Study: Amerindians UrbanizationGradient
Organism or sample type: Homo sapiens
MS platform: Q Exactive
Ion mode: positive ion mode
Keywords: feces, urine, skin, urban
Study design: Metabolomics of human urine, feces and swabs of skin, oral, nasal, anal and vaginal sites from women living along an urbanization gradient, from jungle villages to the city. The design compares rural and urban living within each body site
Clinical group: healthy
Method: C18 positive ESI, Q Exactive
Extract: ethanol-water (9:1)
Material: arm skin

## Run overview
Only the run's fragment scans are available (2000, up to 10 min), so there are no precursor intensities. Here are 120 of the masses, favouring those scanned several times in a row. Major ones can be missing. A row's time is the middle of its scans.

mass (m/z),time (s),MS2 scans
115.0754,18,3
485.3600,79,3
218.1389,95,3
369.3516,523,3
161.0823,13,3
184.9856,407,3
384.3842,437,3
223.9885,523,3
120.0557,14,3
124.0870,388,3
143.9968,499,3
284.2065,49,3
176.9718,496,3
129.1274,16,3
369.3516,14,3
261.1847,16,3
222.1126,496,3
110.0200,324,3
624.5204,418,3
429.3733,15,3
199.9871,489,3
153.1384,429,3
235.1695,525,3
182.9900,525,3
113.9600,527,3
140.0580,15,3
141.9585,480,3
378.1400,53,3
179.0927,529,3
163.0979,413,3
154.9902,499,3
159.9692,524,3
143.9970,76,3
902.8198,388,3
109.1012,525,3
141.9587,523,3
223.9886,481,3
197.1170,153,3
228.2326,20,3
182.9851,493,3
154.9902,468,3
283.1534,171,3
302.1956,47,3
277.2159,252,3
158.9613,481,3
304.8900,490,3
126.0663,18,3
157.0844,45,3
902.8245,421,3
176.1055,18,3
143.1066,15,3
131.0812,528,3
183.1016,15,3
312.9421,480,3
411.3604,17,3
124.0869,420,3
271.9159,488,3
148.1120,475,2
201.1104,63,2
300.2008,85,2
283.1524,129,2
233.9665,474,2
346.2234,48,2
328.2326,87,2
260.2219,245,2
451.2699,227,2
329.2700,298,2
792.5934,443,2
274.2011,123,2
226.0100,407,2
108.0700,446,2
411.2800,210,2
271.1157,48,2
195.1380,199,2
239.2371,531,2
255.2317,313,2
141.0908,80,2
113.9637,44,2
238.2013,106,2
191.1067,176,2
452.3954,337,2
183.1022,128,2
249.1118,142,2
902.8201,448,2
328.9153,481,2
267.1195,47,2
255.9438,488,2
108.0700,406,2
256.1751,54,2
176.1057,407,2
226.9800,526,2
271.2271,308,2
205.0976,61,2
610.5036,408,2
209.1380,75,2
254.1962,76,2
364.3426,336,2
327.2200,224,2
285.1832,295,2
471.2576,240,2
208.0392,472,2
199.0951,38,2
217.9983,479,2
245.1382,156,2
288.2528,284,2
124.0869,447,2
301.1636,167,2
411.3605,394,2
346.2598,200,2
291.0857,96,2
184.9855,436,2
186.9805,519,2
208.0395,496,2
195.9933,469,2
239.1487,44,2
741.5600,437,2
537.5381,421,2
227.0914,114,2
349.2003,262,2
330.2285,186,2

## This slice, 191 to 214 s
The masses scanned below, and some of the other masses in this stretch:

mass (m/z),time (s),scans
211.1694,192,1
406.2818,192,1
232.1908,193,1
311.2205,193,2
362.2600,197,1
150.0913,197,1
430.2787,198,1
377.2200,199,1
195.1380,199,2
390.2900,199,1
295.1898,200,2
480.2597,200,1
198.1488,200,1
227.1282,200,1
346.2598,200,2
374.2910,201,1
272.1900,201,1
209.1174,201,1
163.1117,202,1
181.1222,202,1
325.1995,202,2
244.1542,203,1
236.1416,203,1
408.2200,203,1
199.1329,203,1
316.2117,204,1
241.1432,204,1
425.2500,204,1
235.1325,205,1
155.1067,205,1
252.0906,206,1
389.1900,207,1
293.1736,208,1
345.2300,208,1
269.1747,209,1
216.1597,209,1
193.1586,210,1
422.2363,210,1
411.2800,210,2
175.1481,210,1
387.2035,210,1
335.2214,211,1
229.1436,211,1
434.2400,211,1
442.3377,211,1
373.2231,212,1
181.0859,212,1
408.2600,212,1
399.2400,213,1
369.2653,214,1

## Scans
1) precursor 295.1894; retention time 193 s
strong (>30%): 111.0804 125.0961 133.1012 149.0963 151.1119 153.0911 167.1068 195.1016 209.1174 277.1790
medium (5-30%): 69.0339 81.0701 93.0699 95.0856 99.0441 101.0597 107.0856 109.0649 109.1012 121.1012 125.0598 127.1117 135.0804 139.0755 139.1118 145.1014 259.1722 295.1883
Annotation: Ion formula C17H27O4+; adduct and structure open. Estimated probability 0.99.
Assigned peaks:
295.1883 C17H27O4+ (precursor)
277.1790 C17H25O3+ (H2O lost)
209.1174 C12H17O3+ (C5H10O lost)
195.1016 C11H15O3+
167.1068 C10H15O2+
153.0911 C9H13O2+
151.1119 C10H15O+
149.0963 C10H13O+
145.1014 C11H13+
139.1118 C9H15O+
139.0755 C8H11O2+
135.0804 C9H11O+
133.1012 C10H13+
127.1117 C8H15O+
125.0961 C8H13O+
125.0598 C7H9O2+
111.0804 C7H11O+
109.1012 C8H13+
109.0649 C7H9O+
107.0856 C8H11+
101.0597 C5H9O2+
99.0441 C5H7O2+
95.0856 C7H11+
93.0699 C7H9+
81.0701 C6H9+
69.0339 C4H5O+

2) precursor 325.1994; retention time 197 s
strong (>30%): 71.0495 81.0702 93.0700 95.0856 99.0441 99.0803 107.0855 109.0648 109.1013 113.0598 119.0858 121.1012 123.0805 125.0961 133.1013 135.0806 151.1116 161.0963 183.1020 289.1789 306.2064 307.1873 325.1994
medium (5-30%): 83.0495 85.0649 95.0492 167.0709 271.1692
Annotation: Ion formula C18H29O5+; adduct and structure open. Estimated probability 1.00.
Assigned peaks:
325.1994 C18H29O5+ (precursor)
289.1789 C18H25O3+ (2 H2O lost)
271.1692 C18H23O2+ (3 H2O lost)
183.1020 C10H15O3+
167.0709 C9H11O3+
161.0963 C11H13O+
151.1116 C10H15O+
135.0806 C9H11O+
133.1013 C10H13+
125.0961 C8H13O+
123.0805 C8H11O+
119.0858 C9H11+
113.0598 C6H9O2+
109.1013 C8H13+
109.0648 C7H9O+
107.0855 C8H11+
99.0803 C6H11O+
99.0441 C5H7O2+
95.0856 C7H11+
95.0492 C6H7O+
93.0700 C7H9+
85.0649 C5H9O+
83.0495 C5H7O+
81.0702 C6H9+
71.0495 C4H7O+

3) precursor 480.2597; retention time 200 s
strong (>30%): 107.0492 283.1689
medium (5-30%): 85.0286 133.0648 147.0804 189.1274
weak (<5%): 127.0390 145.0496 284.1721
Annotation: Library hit: 2-[1,7-bis(4-hydroxyphenyl)heptan-3-yloxy]-6-(hydroxymethyl)oxane-3,4,5-triol; C25H34O8; [M+NH4]+; OCC1OC(OC(CCCCc2ccc(O)cc2)CCc2ccc(O)cc2)C(O)C(O)C1O. Isomers are not excluded.
Assigned peaks:
283.1689 C19H23O2+
189.1274 C13H17O+
147.0804 C10H11O+
145.0496 C6H9O4+
133.0648 C9H9O+
127.0390 C6H7O3+
107.0492 C7H7O+
85.0286 C4H5O2+

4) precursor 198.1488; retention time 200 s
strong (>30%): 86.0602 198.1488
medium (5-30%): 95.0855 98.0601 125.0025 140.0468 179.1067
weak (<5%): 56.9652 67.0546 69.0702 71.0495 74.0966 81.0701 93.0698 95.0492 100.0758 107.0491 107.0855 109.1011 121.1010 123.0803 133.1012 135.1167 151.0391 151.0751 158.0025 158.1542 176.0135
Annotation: Ion formula C11H20NO2+; adduct and structure open. Estimated probability 0.99.
Assigned peaks:
198.1488 C11H20NO2+ (precursor)
135.1167 C10H15+ (CH5NO2 lost)
133.1012 C10H13+
123.0803 C8H11O+ (C3H9NO lost)
109.1011 C8H13+ (C3H7NO2 lost)
107.0855 C8H11+ (C3H9NO2 lost)
107.0491 C7H7O+
100.0758 C5H10NO+ (C6H10O lost)
98.0601 C5H8NO+
95.0855 C7H11+
95.0492 C6H7O+
93.0698 C7H9+
86.0602 C4H8NO+
81.0701 C6H9+
74.0966 C4H12N+
71.0495 C4H7O+
69.0702 C5H9+
67.0546 C5H7+

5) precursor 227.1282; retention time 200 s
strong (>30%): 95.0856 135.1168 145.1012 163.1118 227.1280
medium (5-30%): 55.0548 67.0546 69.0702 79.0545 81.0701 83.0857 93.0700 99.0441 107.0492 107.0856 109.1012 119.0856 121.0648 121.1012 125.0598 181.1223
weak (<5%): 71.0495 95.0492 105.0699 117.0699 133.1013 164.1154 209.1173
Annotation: Ion formula C12H19O4+; adduct and structure open. Estimated probability 1.00.
Assigned peaks:
227.1280 C12H19O4+ (precursor)
209.1173 C12H17O3+ (H2O lost)
181.1223 C11H17O2+ (CH2O2 lost)
163.1118 C11H15O+ (CH2O2 + H2O lost)
145.1012 C11H13+
135.1168 C10H15+ (C2H4O4 lost)
133.1013 C10H13+ (C2H6O4 lost)
125.0598 C7H9O2+
121.0648 C8H9O+
119.0856 C9H11+
117.0699 C9H9+
109.1012 C8H13+
107.0856 C8H11+
107.0492 C7H7O+
99.0441 C5H7O2+
95.0856 C7H11+
95.0492 C6H7O+
93.0700 C7H9+
83.0857 C6H11+
81.0701 C6H9+
79.0545 C6H7+
71.0495 C4H7O+
69.0702 C5H9+
67.0546 C5H7+
55.0548 C4H7+

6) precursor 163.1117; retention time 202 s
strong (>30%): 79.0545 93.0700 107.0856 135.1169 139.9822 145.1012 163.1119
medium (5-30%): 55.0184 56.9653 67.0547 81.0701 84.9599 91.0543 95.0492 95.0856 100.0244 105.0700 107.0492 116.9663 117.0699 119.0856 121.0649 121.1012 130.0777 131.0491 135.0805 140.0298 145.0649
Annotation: Ion formula C11H15O+; adduct and structure open. Estimated probability 1.00.
Assigned peaks:
163.1119 C11H15O+ (precursor)
145.1012 C11H13+ (H2O lost)
135.1169 C10H15+ (CO lost)
135.0805 C9H11O+ (C2H4 lost)
130.0777 C10H10+•
121.0649 C8H9O+ (C3H6 lost)
119.0856 C9H11+ (C2H4O lost)
117.0699 C9H9+ (C2H6O lost)
107.0856 C8H11+ (C3H4O lost)
107.0492 C7H7O+ (C4H8 lost)
105.0700 C8H9+ (C3H6O lost)
95.0856 C7H11+ (C4H4O lost)
95.0492 C6H7O+ (C5H8 lost)
93.0700 C7H9+ (C4H6O lost)
91.0543 C7H7+ (C4H8O lost)
81.0701 C6H9+ (C5H6O lost)
79.0545 C6H7+ (C5H8O lost)
67.0547 C5H7+ (C6H8O lost)
55.0184 C3H3O+

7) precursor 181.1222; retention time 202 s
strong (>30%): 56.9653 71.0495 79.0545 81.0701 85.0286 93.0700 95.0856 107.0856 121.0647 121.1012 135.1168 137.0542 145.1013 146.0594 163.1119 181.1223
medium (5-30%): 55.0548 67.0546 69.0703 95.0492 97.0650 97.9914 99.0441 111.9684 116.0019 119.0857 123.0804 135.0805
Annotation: Tentatively Dihydroactinidiolide, CC1(C)CCCC2(C)OC(=O)C=C12 or a related isomer (C11H16O2, [M+H]+). Estimated probability 0.52.
Assigned peaks:
181.1223 C11H17O2+ (precursor)
163.1119 C11H15O+ (H2O lost)
145.1013 C11H13+ (2 H2O lost)
135.1168 C10H15+ (CH2O2 lost)
135.0805 C9H11O+ (C2H6O lost)
123.0804 C8H11O+ (C3H6O lost)
121.0647 C8H9O+ (C3H8O lost)
119.0857 C9H11+ (C2H6O2 lost)
107.0856 C8H11+ (C3H6O2 lost)
99.0441 C5H7O2+ (C6H10 lost)
97.0650 C6H9O+ (C5H8O lost)
95.0856 C7H11+ (C4H6O2 lost)
95.0492 C6H7O+ (C5H10O lost)
93.0700 C7H9+ (C4H8O2 lost)
85.0286 C4H5O2+ (C7H12 lost)
81.0701 C6H9+
79.0545 C6H7+
71.0495 C4H7O+
69.0703 C5H9+
67.0546 C5H7+
55.0548 C4H7+
Candidates for C11H16O2 [M+H]+, with the chance of each:
0.15 Dihydroactinidiolide, CC1(C)CCCC2(C)OC(=O)C=C12
0.03 6,6,8-trimethyl-2-oxabicyclo[3.3.1]non-7-en-3-one, CC1=CC(C)(C)C2CC(=O)OC1C2
0.03 5-(but-3-en-1-yl)-3-propylfuran-2(5H)-one, C=CCCC1C=C(CCC)C(=O)O1
0.79 other

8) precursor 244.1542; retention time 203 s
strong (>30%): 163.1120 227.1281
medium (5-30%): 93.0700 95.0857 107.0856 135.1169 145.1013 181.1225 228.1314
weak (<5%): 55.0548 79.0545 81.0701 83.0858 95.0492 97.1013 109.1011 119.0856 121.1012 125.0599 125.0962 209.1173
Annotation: Ion formula C12H22NO4+; adduct and structure open. Estimated probability 1.00.
Assigned peaks:
227.1281 C12H19O4+ (NH3 lost)
181.1225 C11H17O2+ (CH5NO2 lost)
163.1120 C11H15O+
145.1013 C11H13+
135.1169 C10H15+
107.0856 C8H11+
95.0857 C7H11+
93.0700 C7H9+
81.0701 C6H9+

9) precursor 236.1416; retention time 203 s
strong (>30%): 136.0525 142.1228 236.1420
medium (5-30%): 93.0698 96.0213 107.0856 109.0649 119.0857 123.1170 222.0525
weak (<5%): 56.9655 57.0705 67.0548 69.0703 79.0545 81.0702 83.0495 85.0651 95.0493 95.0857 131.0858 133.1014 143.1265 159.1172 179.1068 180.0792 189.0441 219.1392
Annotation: C11H23ClNO2+; most likely C11H22ClNO2 as [M+H]+. No structure assigned. Estimated probability 0.71.
Assigned peaks:
236.1420 C11H23ClNO2+ (precursor)
142.1228 C8H16NO+ (C3H7ClO lost)
136.0525 C5H11ClNO+
123.1170 C9H15+
119.0857 C9H11+
109.0649 C7H9O+
107.0856 C8H11+
96.0213 C2H7ClNO+
95.0857 C7H11+
95.0493 C6H7O+
93.0698 C7H9+
81.0702 C6H9+
Candidates for C11H22ClNO2 [M+H]+, with the chance of each:
0.19 CC1(C)CC(O)CC(C)(C)N1OCCCl (in silico)
0.81 other

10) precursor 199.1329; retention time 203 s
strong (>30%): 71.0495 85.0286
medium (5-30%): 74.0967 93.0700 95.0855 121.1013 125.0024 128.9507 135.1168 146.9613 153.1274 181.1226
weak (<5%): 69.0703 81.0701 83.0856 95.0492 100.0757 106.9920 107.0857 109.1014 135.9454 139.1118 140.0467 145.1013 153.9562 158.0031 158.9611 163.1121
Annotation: Ion formula C11H19O3+; adduct and structure open. Estimated probability 1.00.
Assigned peaks:
181.1226 C11H17O2+ (H2O lost)
153.1274 C10H17O+ (CH2O2 lost)
139.1118 C9H15O+ (C2H4O2 lost)
135.1168 C10H15+ (CH2O2 + H2O lost)
95.0855 C7H11+
95.0492 C6H7O+
93.0700 C7H9+
85.0286 C4H5O2+
71.0495 C4H7O+

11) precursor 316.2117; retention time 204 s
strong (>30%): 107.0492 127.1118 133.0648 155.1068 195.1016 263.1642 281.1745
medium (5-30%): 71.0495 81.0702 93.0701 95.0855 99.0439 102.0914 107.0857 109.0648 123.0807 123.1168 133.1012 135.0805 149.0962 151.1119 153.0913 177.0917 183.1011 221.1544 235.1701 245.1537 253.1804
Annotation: C16H30NO5+; most likely C16H26O5 as [M+NH4]+. No structure assigned. Estimated probability 0.99.
Assigned peaks:
281.1745 C16H25O4+ (H2O + NH3 lost)
263.1642 C16H23O3+ (2 H2O + NH3 lost)
253.1804 C15H25O3+ (CH5NO2 lost)
245.1537 C16H21O2+
235.1701 C15H23O2+
221.1544 C14H21O2+
183.1011 C10H15O3+
155.1068 C9H15O2+
153.0913 C9H13O2+
151.1119 C10H15O+
149.0962 C10H13O+
135.0805 C9H11O+
133.1012 C10H13+
133.0648 C9H9O+
127.1118 C8H15O+
123.1168 C9H15+
123.0807 C8H11O+
109.0648 C7H9O+
107.0857 C8H11+
107.0492 C7H7O+
99.0439 C5H7O2+
95.0855 C7H11+
93.0701 C7H9+
81.0702 C6H9+
71.0495 C4H7O+

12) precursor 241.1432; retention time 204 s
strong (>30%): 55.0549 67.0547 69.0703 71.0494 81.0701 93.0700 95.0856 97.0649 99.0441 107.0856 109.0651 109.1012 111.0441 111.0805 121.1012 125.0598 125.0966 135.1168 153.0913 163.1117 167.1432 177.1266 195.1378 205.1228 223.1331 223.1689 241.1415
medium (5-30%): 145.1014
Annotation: C13H21O4+; most likely C13H20O4 as [M+H]+. No structure assigned. Estimated probability 0.82.
Assigned peaks:
241.1415 C13H21O4+ (precursor)
223.1331 C13H19O3+ (H2O lost)
205.1228 C13H17O2+ (2 H2O lost)
195.1378 C12H19O2+ (CH2O2 lost)
177.1266 C12H17O+ (CH2O2 + H2O lost)
167.1432 C11H19O+ (C2H2O3 lost)
163.1117 C11H15O+ (C2H6O3 lost)
153.0913 C9H13O2+ (C4H8O2 lost)
145.1014 C11H13+
135.1168 C10H15+
125.0966 C8H13O+
125.0598 C7H9O2+
111.0805 C7H11O+
111.0441 C6H7O2+
109.1012 C8H13+
109.0651 C7H9O+
107.0856 C8H11+
99.0441 C5H7O2+
97.0649 C6H9O+
95.0856 C7H11+
93.0700 C7H9+
81.0701 C6H9+
71.0494 C4H7O+
69.0703 C5H9+
67.0547 C5H7+
55.0549 C4H7+
Candidates for C13H20O4 [M+H]+, with the chance of each:
0.06 bis(prop-2-enyl) heptanedioate, C=CCOC(=O)CCCCCC(=O)OCC=C
0.04 bis(pent-2-enyl) propanedioate, CCC=CCOC(=O)CC(=O)OCC=CCC
0.04 9-acetyloxynona-2,7-dienyl acetate, CC(=O)OCC=CCCCC=CCOC(C)=O
0.86 other

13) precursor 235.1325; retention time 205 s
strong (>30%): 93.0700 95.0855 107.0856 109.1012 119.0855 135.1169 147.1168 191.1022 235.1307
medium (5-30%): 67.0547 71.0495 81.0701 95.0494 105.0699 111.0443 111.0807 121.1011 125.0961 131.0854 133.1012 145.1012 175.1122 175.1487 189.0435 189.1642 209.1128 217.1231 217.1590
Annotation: Ion formula C14H19O3+; adduct and structure open. Estimated probability 1.00.
Assigned peaks:
235.1307 C14H19O3+ (precursor)
217.1231 C14H17O2+ (H2O lost)
175.1122 C12H15O+ (C2H4O2 lost)
147.1168 C11H15+ (C3H4O3 lost)
145.1012 C11H13+ (C3H6O3 lost)
135.1169 C10H15+
133.1012 C10H13+
131.0854 C10H11+
125.0961 C8H13O+
119.0855 C9H11+
111.0807 C7H11O+
111.0443 C6H7O2+
109.1012 C8H13+
107.0856 C8H11+
105.0699 C8H9+
95.0855 C7H11+
95.0494 C6H7O+
93.0700 C7H9+
81.0701 C6H9+
71.0495 C4H7O+
67.0547 C5H7+

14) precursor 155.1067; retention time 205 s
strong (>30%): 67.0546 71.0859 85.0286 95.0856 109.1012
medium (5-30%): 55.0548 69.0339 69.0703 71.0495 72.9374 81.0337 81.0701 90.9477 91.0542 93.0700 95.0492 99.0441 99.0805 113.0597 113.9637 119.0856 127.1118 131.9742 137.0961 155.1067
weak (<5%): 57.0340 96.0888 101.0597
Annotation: Ion formula C9H15O2+; adduct and structure open. Estimated probability 1.00.
Assigned peaks:
155.1067 C9H15O2+ (precursor)
137.0961 C9H13O+ (H2O lost)
127.1118 C8H15O+ (CO lost)
119.0856 C9H11+ (2 H2O lost)
113.0597 C6H9O2+ (C3H6 lost)
109.1012 C8H13+ (CH2O2 lost)
101.0597 C5H9O2+ (C4H6 lost)
99.0805 C6H11O+ (C3H4O lost)
99.0441 C5H7O2+ (C4H8 lost)
95.0856 C7H11+ (C2H4O2 lost)
95.0492 C6H7O+ (C3H8O lost)
93.0700 C7H9+ (C2H6O2 lost)
91.0542 C7H7+
85.0286 C4H5O2+ (C5H10 lost)
81.0701 C6H9+ (C3H6O2 lost)
81.0337 C5H5O+ (C4H10O lost)
71.0859 C5H11+ (C4H4O2 lost)
71.0495 C4H7O+ (C5H8O lost)
69.0703 C5H9+ (C4H6O2 lost)
69.0339 C4H5O+ (C5H10O lost)
67.0546 C5H7+ (C4H8O2 lost)
55.0548 C4H7+

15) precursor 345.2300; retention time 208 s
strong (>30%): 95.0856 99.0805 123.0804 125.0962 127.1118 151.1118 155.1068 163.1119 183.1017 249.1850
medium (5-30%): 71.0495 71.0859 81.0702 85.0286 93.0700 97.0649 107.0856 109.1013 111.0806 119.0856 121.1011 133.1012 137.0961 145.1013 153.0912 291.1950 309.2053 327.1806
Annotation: Ion formula C18H33O6+; adduct and structure open. Estimated probability 0.94.
Assigned peaks:
309.2053 C18H29O4+ (2 H2O lost)
291.1950 C18H27O3+ (3 H2O lost)
249.1850 C16H25O2+
183.1017 C10H15O3+
163.1119 C11H15O+
155.1068 C9H15O2+
153.0912 C9H13O2+
151.1118 C10H15O+
145.1013 C11H13+
137.0961 C9H13O+
133.1012 C10H13+
127.1118 C8H15O+
125.0962 C8H13O+
123.0804 C8H11O+
119.0856 C9H11+
111.0806 C7H11O+
109.1013 C8H13+
107.0856 C8H11+
99.0805 C6H11O+
97.0649 C6H9O+
95.0856 C7H11+
93.0700 C7H9+
85.0286 C4H5O2+
81.0702 C6H9+
71.0859 C5H11+
71.0495 C4H7O+

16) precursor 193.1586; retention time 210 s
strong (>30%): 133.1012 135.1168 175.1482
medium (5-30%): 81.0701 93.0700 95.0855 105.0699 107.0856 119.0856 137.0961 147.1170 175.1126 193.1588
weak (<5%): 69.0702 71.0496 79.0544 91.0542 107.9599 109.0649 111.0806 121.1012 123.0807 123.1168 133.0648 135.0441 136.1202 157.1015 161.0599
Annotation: C13H21O+; most likely C13H20O as [M+H]+. No structure assigned. Estimated probability 0.79.
Assigned peaks:
193.1588 C13H21O+ (precursor)
175.1482 C13H19+ (H2O lost)
147.1170 C11H15+ (C2H6O lost)
137.0961 C9H13O+ (C4H8 lost)
135.1168 C10H15+ (C3H6O lost)
133.1012 C10H13+ (C3H8O lost)
123.1168 C9H15+ (C4H6O lost)
119.0856 C9H11+ (C4H10O lost)
107.0856 C8H11+ (C5H10O lost)
105.0699 C8H9+ (C5H12O lost)
95.0855 C7H11+ (C6H10O lost)
93.0700 C7H9+
91.0542 C7H7+
81.0701 C6H9+
Candidates for C13H20O [M+H]+, with the chance of each:
0.10 Ionone, CC(=O)C=CC1C(C)=CCCC1(C)C
0.05 1-(3-methyl-6-prop-1-en-2-ylcyclohex-2-en-1-yl)propan-2-one, C=C(C)C1CCC(C)=CC1CC(C)=O
0.04 pseudoionone, CC(=O)C=CC=C(C)CCC=C(C)C
0.81 other

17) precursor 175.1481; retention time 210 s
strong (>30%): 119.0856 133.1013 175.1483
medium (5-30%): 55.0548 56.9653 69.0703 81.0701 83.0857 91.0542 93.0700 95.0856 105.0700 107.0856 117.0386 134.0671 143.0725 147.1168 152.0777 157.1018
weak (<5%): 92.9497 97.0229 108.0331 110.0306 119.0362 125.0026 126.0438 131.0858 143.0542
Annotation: Comes out with scan 16, and the two masses fit one molecule, C13H20O, as [M+H]+ there and [M+H-H2O]+ here. The ion is then C13H19+.
Assigned peaks:
175.1483 C13H19+ (precursor)
147.1168 C11H15+ (C2H4 lost)
133.1013 C10H13+ (C3H6 lost)
131.0858 C10H11+ (C3H8 lost)
119.0856 C9H11+ (C4H8 lost)
107.0856 C8H11+ (C5H8 lost)
105.0700 C8H9+ (C5H10 lost)
95.0856 C7H11+ (C6H8 lost)
93.0700 C7H9+ (C6H10 lost)
91.0542 C7H7+ (C6H12 lost)
83.0857 C6H11+ (C7H8 lost)
81.0701 C6H9+ (C7H10 lost)
69.0703 C5H9+
55.0548 C4H7+

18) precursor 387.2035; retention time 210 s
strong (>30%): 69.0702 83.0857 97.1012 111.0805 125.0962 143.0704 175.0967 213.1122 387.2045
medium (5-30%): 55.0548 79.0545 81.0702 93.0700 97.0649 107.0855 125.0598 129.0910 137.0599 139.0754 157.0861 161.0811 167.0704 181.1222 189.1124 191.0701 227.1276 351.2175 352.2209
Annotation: C19H31O8+; most likely C19H30O8 as [M+H]+. No structure assigned. Estimated probability 0.78.
Assigned peaks:
387.2045 C19H31O8+ (precursor)
227.1276 C12H19O4+
213.1122 C11H17O4+
191.0701 C11H11O3+
189.1124 C9H17O4+
181.1222 C11H17O2+
175.0967 C8H15O4+
167.0704 C9H11O3+
161.0811 C7H13O4+
157.0861 C8H13O3+
143.0704 C7H11O3+
139.0754 C8H11O2+
137.0599 C8H9O2+
129.0910 C7H13O2+
125.0962 C8H13O+
125.0598 C7H9O2+
111.0805 C7H11O+
107.0855 C8H11+
97.1012 C7H13+
97.0649 C6H9O+
93.0700 C7H9+
83.0857 C6H11+
81.0702 C6H9+
79.0545 C6H7+
69.0702 C5H9+
55.0548 C4H7+

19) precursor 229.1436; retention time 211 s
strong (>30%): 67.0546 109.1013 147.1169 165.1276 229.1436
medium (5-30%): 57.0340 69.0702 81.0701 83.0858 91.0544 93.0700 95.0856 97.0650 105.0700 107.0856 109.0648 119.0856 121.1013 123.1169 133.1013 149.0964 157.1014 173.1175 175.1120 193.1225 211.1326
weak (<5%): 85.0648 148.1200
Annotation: Level 3: C12H20O4 | [M+H]+ | FA 12:2;O2 or isomer. Compound class: fatty acid.
Assigned peaks:
229.1436 C12H21O4+ (precursor)
193.1225 C12H17O2+ (2 H2O lost)
175.1120 C12H15O+ (3 H2O lost)
165.1276 C11H17O+ (CH2O2 + H2O lost)
157.1014 C12H13+
147.1169 C11H15+
133.1013 C10H13+
123.1169 C9H15+
119.0856 C9H11+
109.1013 C8H13+
109.0648 C7H9O+
107.0856 C8H11+
105.0700 C8H9+
97.0650 C6H9O+
95.0856 C7H11+
93.0700 C7H9+
91.0544 C7H7+
85.0648 C5H9O+
83.0858 C6H11+
81.0701 C6H9+
69.0702 C5H9+
67.0546 C5H7+
57.0340 C3H5O+

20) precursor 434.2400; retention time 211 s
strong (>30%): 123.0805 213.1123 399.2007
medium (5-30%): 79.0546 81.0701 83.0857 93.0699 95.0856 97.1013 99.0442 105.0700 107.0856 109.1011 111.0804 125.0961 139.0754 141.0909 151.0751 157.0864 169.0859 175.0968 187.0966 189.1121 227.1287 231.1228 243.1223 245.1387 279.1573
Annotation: C20H36NO9+; most likely C20H32O9 as [M+NH4]+. No structure assigned. Estimated probability 0.98.
Assigned peaks:
399.2007 C20H31O8+ (H2O + NH3 lost)
245.1387 C12H21O5+
243.1223 C12H19O5+
231.1228 C11H19O5+
227.1287 C12H19O4+
213.1123 C11H17O4+
189.1121 C9H17O4+
187.0966 C9H15O4+
175.0968 C8H15O4+
169.0859 C9H13O3+
157.0864 C8H13O3+
151.0751 C9H11O2+
141.0909 C8H13O2+
139.0754 C8H11O2+
125.0961 C8H13O+
123.0805 C8H11O+
111.0804 C7H11O+
109.1011 C8H13+
107.0856 C8H11+
105.0700 C8H9+
99.0442 C5H7O2+
97.1013 C7H13+
95.0856 C7H11+
93.0699 C7H9+
83.0857 C6H11+
81.0701 C6H9+
79.0546 C6H7+

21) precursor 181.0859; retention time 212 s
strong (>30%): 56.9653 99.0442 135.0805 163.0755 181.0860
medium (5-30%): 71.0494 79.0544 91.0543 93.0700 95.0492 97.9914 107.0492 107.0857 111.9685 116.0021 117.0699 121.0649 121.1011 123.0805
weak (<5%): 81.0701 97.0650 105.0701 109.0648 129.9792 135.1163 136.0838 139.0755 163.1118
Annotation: Ion formula C10H13O3+; adduct and structure open. Estimated probability 1.00.
Assigned peaks:
181.0860 C10H13O3+ (precursor)
163.0755 C10H11O2+ (H2O lost)
135.0805 C9H11O+ (CH2O2 lost)
123.0805 C8H11O+ (C2H2O2 lost)
121.0649 C8H9O+ (C2H4O2 lost)
117.0699 C9H9+ (CH2O2 + H2O lost)
109.0648 C7H9O+ (C3H4O2 lost)
107.0857 C8H11+ (C2H2O3 lost)
107.0492 C7H7O+ (C3H6O2 lost)
99.0442 C5H7O2+ (C5H6O lost)
95.0492 C6H7O+ (C4H6O2 lost)
93.0700 C7H9+ (C3H4O3 lost)
91.0543 C7H7+ (C3H6O3 lost)
79.0544 C6H7+
71.0494 C4H7O+

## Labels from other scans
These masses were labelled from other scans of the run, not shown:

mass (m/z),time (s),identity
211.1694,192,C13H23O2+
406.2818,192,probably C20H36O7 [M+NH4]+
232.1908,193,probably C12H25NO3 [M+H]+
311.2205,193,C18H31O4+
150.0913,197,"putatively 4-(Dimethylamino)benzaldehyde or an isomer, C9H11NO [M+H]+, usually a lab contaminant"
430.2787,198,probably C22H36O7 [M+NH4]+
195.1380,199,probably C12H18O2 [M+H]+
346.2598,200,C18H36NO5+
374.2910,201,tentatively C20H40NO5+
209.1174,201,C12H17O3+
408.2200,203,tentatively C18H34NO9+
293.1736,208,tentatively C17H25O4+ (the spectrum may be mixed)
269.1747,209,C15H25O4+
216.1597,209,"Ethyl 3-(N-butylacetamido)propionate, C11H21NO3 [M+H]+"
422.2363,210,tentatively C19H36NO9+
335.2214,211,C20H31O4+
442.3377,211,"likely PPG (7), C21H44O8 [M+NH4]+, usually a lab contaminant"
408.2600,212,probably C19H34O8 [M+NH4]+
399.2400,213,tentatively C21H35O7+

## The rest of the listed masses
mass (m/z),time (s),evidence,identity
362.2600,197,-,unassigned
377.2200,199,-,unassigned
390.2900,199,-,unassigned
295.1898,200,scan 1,C17H27O4+
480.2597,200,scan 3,"putatively 2-[1,7-bis(4-hydroxyphenyl)heptan-3-yloxy]-6-(hydroxymethyl)oxane-3,4,5-triol or an isomer, C25H34O8 [M+NH4]+"
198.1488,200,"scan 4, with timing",probably [M+NH4]+ of the molecule that gives 181.1222 (tentatively Dihydroactinidiolide or an isomer)
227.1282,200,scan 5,C12H19O4+
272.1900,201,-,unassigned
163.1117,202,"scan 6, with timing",probably [M+H-H2O]+ of the molecule that gives 181.1222 (tentatively Dihydroactinidiolide or an isomer)
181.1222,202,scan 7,"tentatively Dihydroactinidiolide or an isomer, C11H16O2 [M+H]+"
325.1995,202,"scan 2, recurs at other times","C18H29O5+ (perhaps background, or a peak's tail)"
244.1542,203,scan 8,C12H22NO4+
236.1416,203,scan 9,probably C11H22ClNO2 [M+H]+
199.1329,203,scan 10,C11H19O3+
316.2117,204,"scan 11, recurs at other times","probably C16H26O5 [M+NH4]+ (perhaps background, or a peak's tail)"
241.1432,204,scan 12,probably C13H20O4 [M+H]+
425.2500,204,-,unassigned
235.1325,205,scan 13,C14H19O3+
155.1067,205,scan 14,C9H15O2+
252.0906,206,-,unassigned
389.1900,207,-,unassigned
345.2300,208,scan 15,C18H33O6+
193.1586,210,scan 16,probably C13H20O [M+H]+
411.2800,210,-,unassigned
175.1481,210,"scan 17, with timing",probably [M+H-H2O]+ of the molecule that gives 193.1586 (C13H20O)
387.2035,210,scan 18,probably C19H30O8 [M+H]+
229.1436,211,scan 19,"tentatively FA 12:2;O2 or an isomer, C12H20O4 [M+H]+"
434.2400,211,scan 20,probably C20H32O9 [M+NH4]+
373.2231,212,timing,probably [M+H-H2O]+ of the molecule that gives 408.2600 (C19H34O8)
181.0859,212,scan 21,C10H13O3+
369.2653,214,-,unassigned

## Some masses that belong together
- At 202 s, 3 masses probably come from one molecule, tentatively Dihydroactinidiolide or an isomer (C11H16O2): 181.1222 [M+H]+, 198.1488 [M+NH4]+ and 163.1117 [M+H-H2O]+.
- At 210 s, 2 masses probably come from one molecule, C13H20O: 193.1586 [M+H]+ and 175.1481 [M+H-H2O]+.
- At 212 s, 2 masses probably come from one molecule, C19H34O8: 408.2600 [M+NH4]+ and 373.2231 [M+H-H2O]+.